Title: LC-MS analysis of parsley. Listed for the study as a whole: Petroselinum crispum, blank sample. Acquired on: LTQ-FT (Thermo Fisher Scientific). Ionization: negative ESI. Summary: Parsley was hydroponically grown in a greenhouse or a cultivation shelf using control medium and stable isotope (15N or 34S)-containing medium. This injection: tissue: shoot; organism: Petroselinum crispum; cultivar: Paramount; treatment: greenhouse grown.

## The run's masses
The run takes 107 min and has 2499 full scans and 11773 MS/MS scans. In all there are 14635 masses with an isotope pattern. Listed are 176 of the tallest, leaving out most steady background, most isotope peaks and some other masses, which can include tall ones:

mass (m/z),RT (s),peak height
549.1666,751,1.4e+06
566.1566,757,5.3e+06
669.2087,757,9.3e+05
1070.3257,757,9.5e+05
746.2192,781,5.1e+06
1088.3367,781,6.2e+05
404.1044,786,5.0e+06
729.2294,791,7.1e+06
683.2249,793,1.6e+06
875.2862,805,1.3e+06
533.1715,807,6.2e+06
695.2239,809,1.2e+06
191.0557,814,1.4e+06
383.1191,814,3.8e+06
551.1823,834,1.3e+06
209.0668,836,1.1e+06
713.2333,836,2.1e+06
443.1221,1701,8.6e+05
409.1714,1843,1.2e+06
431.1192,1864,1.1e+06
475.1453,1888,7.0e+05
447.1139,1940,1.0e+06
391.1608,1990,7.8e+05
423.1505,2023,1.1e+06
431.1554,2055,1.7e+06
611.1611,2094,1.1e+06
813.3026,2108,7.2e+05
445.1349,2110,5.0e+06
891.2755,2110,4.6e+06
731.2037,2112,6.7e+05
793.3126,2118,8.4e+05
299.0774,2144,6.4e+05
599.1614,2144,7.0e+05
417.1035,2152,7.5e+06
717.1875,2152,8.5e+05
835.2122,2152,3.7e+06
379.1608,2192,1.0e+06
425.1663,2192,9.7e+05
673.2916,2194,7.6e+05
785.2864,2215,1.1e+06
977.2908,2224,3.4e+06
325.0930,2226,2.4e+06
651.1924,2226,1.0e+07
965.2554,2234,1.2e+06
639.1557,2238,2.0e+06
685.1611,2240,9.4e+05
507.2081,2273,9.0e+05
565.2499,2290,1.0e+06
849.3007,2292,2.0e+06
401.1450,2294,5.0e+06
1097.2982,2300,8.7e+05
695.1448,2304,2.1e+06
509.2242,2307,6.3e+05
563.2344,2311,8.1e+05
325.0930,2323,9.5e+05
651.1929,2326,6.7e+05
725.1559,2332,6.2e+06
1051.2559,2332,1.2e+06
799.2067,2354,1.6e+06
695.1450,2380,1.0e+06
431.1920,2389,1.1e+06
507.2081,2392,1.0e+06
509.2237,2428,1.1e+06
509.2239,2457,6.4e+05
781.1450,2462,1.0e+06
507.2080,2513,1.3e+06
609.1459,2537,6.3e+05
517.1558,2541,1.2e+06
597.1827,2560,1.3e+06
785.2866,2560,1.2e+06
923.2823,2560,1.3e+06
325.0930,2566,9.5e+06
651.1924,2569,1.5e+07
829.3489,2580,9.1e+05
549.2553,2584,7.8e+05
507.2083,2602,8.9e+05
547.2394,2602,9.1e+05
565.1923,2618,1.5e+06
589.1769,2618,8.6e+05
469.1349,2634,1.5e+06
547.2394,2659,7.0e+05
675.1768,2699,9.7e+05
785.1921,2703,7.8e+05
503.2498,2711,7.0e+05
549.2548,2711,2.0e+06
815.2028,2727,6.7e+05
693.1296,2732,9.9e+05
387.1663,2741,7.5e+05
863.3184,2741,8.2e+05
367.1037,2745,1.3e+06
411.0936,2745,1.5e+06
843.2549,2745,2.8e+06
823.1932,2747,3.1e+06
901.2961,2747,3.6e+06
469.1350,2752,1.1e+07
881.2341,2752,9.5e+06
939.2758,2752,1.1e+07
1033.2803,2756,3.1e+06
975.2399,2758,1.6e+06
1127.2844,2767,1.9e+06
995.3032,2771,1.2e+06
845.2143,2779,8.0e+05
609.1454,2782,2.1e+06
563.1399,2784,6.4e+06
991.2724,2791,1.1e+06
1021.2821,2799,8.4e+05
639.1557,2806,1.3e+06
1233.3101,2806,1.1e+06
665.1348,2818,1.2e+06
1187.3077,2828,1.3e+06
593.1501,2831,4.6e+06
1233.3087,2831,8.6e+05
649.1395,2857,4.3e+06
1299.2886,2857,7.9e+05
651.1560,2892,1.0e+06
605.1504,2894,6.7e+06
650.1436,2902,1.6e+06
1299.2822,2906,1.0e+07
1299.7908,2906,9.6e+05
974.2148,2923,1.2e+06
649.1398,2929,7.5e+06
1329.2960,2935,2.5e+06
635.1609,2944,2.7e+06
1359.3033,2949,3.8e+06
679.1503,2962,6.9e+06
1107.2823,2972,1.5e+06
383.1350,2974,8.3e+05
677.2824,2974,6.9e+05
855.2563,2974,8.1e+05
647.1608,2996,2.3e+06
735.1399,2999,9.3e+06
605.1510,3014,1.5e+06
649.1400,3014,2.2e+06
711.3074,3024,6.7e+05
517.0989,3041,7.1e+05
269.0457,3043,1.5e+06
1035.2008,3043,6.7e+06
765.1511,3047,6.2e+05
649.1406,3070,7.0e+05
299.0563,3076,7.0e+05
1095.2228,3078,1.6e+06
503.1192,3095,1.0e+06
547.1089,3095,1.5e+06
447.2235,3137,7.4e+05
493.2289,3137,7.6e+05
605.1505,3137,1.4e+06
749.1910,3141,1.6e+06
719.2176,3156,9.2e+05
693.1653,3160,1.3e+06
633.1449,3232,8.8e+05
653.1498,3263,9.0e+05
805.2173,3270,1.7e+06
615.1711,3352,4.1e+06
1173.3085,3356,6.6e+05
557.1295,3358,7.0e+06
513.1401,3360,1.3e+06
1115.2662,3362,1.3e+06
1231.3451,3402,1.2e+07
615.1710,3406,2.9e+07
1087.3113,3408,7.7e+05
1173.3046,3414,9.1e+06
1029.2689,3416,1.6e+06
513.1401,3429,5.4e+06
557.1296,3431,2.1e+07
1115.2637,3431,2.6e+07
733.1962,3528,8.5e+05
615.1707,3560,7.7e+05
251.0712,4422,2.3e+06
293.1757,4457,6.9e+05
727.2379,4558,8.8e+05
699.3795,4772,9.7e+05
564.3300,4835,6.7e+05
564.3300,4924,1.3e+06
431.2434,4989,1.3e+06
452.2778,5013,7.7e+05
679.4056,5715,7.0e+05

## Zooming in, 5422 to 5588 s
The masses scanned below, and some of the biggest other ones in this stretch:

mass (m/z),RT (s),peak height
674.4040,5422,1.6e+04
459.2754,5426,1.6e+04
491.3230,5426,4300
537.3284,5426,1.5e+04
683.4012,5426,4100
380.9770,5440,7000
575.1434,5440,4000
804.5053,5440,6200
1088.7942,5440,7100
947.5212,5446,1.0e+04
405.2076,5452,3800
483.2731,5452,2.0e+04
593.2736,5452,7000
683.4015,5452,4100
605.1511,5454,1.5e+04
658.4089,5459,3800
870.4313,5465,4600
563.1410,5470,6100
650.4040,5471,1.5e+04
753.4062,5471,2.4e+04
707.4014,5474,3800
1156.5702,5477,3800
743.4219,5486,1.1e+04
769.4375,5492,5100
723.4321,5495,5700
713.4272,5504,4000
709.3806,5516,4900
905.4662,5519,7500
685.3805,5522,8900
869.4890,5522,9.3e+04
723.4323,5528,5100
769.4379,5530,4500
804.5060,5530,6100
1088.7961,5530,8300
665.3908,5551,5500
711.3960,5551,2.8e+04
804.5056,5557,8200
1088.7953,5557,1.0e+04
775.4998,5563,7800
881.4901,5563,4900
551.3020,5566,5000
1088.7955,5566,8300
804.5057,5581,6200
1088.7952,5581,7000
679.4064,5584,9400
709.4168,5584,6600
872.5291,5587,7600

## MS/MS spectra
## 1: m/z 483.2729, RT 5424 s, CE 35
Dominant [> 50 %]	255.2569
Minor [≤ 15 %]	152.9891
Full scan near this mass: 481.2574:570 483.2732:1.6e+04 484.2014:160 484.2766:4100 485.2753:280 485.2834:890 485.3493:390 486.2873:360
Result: Best ion formula, uncertain: C22H44O9P-. A better scan would help confirm this. Much of the strong signal is not assigned to this ion.

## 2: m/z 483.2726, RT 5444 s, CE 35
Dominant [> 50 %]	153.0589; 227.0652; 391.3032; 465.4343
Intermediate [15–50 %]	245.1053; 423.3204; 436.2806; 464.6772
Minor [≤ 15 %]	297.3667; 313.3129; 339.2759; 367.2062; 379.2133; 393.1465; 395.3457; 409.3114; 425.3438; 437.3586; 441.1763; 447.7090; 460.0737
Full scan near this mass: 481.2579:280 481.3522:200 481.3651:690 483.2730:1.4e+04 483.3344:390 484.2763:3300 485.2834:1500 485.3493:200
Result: Best ion formula, uncertain: C22H44O9P-. A better scan would help confirm this. Much of the strong signal is not assigned to this ion.

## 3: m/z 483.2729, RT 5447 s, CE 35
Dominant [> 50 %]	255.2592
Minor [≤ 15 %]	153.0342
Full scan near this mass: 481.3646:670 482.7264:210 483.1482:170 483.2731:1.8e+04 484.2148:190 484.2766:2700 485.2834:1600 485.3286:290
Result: Best ion formula, uncertain: C22H44O9P-. A better scan would help confirm this. Much of the strong signal is not assigned to this ion.

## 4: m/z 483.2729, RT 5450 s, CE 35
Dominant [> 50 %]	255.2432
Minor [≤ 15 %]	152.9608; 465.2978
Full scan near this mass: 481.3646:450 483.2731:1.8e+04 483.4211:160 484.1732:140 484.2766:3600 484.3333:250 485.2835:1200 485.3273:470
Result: Best ion formula, uncertain: C22H44O9P-. A better scan would help confirm this. Much of the strong signal is not assigned to this ion.

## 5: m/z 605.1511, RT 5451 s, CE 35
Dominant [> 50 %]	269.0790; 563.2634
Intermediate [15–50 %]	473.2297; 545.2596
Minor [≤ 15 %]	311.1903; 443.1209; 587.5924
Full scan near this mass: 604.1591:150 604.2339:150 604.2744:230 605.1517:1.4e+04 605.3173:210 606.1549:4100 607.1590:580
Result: Best ion formula, uncertain: C28H29O15-. Much of the strong signal is not assigned to this ion.

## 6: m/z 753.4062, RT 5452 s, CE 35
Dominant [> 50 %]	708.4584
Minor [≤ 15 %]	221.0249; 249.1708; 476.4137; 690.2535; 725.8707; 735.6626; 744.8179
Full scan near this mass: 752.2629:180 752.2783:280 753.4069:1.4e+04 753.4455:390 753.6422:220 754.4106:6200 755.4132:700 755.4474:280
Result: Best ion formula, uncertain: C39H61O14-. Much of the strong signal is not assigned to this ion.

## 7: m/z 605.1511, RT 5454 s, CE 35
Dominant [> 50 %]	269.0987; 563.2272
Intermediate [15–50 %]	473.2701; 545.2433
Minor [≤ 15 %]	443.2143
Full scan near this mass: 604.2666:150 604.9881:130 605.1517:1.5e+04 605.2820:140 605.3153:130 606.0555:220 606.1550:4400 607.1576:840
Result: Best ion formula, uncertain: C28H29O15-. A better scan would help confirm this. Much of the strong signal is not assigned to this ion.

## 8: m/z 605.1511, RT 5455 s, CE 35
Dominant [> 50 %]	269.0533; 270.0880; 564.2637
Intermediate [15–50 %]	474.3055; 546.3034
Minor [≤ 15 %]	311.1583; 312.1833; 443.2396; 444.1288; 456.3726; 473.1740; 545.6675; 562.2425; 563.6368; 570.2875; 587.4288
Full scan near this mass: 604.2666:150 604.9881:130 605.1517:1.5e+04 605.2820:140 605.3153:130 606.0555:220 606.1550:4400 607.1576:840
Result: Best ion formula, uncertain: C28H29O15-. A better scan would help confirm this. Much of the strong signal is not assigned to this ion.

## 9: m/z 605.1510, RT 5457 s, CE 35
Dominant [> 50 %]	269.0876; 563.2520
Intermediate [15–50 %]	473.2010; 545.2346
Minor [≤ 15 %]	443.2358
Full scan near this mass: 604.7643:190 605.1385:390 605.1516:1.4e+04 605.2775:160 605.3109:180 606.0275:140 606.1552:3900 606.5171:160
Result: Best ion formula, uncertain: C28H29O15-. A better scan would help confirm this. Much of the strong signal is not assigned to this ion.

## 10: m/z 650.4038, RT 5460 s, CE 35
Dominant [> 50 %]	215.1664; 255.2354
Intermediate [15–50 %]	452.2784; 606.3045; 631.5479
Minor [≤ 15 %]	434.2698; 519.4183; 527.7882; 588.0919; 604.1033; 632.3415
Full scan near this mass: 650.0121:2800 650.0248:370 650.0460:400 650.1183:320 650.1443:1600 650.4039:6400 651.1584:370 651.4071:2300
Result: Best ion formula, uncertain: C32H61NO10P-.

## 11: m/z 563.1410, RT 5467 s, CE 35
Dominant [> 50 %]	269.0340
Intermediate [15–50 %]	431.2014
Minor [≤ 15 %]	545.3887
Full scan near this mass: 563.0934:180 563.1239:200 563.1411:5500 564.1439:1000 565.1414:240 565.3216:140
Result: Best ion formula, uncertain: C26H27O14-. A better scan would help confirm this. Much of the strong signal is not assigned to this ion.

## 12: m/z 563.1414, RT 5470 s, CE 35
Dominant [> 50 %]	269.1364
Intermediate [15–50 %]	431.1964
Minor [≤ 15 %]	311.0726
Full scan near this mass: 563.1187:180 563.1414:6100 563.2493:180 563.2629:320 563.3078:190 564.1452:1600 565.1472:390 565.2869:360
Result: Best ion formula, uncertain: C26H27O14-. A better scan would help confirm this. Much of the strong signal is not assigned to this ion.

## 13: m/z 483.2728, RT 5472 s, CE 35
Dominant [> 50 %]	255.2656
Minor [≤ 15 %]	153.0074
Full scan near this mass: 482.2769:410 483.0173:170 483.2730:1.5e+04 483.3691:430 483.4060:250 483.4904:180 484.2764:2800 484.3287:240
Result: Best ion formula, uncertain: C22H44O9P-. A better scan would help confirm this. Much of the strong signal is not assigned to this ion.

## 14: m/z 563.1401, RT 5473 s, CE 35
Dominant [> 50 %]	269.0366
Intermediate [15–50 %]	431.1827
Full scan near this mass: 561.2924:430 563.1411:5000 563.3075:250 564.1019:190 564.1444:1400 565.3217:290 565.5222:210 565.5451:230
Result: Best ion formula, uncertain: C26H27O14-. A better scan would help confirm this. Much of the strong signal is not assigned to this ion.

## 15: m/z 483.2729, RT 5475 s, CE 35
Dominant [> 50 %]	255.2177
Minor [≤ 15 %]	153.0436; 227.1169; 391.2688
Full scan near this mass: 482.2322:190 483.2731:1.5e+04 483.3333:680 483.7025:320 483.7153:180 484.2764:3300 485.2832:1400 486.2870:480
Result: Best ion formula, uncertain: C22H44O9P-. A better scan would help confirm this. Much of the strong signal is not assigned to this ion.

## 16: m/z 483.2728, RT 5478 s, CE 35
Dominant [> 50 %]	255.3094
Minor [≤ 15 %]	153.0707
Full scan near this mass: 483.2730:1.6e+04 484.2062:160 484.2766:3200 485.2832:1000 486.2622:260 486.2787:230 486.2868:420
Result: Best ion formula, uncertain: C22H44O9P-. A better scan would help confirm this. Much of the strong signal is not assigned to this ion.

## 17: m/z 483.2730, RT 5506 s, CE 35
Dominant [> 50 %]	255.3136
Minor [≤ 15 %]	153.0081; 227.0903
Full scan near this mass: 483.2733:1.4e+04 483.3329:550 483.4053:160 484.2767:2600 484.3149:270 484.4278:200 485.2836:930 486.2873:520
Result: Best ion formula, uncertain: C22H44O9P-. A better scan would help confirm this. Much of the strong signal is not assigned to this ion.

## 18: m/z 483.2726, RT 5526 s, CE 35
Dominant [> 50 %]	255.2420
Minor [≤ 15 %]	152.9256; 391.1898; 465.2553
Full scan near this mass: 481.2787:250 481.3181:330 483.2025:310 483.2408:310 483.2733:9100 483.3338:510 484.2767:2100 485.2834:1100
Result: Best ion formula, uncertain: C22H44O9P-. Much of the strong signal is not assigned to this ion.

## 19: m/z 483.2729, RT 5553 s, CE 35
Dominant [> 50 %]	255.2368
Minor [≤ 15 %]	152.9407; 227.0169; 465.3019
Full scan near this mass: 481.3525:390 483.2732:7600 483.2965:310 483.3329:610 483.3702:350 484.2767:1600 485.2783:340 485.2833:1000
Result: Best ion formula, uncertain: C22H44O9P-. Much of the strong signal is not assigned to this ion.

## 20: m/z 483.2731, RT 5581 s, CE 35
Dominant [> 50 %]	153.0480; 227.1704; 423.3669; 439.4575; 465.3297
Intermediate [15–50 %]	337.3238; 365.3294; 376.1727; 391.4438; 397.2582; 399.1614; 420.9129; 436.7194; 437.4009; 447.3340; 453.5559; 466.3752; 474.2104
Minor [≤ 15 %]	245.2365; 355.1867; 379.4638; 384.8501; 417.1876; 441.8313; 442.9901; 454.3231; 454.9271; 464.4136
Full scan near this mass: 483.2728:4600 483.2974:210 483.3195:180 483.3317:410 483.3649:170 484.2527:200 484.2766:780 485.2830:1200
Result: Best ion formula, uncertain: C22H44O9P-. Much of the strong signal is not assigned to this ion.

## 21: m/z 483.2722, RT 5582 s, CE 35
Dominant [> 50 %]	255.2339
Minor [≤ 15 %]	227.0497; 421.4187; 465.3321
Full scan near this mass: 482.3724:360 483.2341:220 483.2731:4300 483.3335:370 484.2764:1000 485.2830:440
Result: Tentatively the lipid LPG 16:0 (C22H45O9P, [M-H]-). (p = 0.67).
Fragment ions: 255.2339: C16H31O2-

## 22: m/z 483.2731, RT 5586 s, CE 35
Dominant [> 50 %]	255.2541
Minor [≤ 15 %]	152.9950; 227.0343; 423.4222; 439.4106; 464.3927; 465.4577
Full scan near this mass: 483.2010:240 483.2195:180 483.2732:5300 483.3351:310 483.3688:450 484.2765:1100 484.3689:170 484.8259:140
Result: Best ion formula, uncertain: C22H44O9P-. Much of the strong signal is not assigned to this ion.

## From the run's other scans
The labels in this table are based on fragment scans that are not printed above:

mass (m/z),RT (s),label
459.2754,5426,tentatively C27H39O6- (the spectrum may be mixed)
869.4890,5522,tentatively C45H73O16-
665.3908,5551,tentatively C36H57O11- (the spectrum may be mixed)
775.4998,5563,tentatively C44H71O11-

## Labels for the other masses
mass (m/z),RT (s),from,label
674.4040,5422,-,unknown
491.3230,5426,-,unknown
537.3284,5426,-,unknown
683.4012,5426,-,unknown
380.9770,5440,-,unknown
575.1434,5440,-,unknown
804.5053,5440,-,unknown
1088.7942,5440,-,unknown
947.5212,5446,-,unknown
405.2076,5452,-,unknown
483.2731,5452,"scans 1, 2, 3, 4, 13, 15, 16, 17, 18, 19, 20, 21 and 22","tentatively LPG 16:0, C22H45O9P [M-H]-"
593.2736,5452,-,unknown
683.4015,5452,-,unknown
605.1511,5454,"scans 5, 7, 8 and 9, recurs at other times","tentatively C28H29O15- (the spectrum may be mixed) (perhaps background, or a peak's tail)"
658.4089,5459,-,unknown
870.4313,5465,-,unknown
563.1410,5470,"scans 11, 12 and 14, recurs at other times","tentatively C26H27O14- (the spectrum may be mixed) (perhaps background, or a peak's tail)"
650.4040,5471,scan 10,tentatively C32H61NO10P-
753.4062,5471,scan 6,tentatively C39H61O14- (the spectrum may be mixed)
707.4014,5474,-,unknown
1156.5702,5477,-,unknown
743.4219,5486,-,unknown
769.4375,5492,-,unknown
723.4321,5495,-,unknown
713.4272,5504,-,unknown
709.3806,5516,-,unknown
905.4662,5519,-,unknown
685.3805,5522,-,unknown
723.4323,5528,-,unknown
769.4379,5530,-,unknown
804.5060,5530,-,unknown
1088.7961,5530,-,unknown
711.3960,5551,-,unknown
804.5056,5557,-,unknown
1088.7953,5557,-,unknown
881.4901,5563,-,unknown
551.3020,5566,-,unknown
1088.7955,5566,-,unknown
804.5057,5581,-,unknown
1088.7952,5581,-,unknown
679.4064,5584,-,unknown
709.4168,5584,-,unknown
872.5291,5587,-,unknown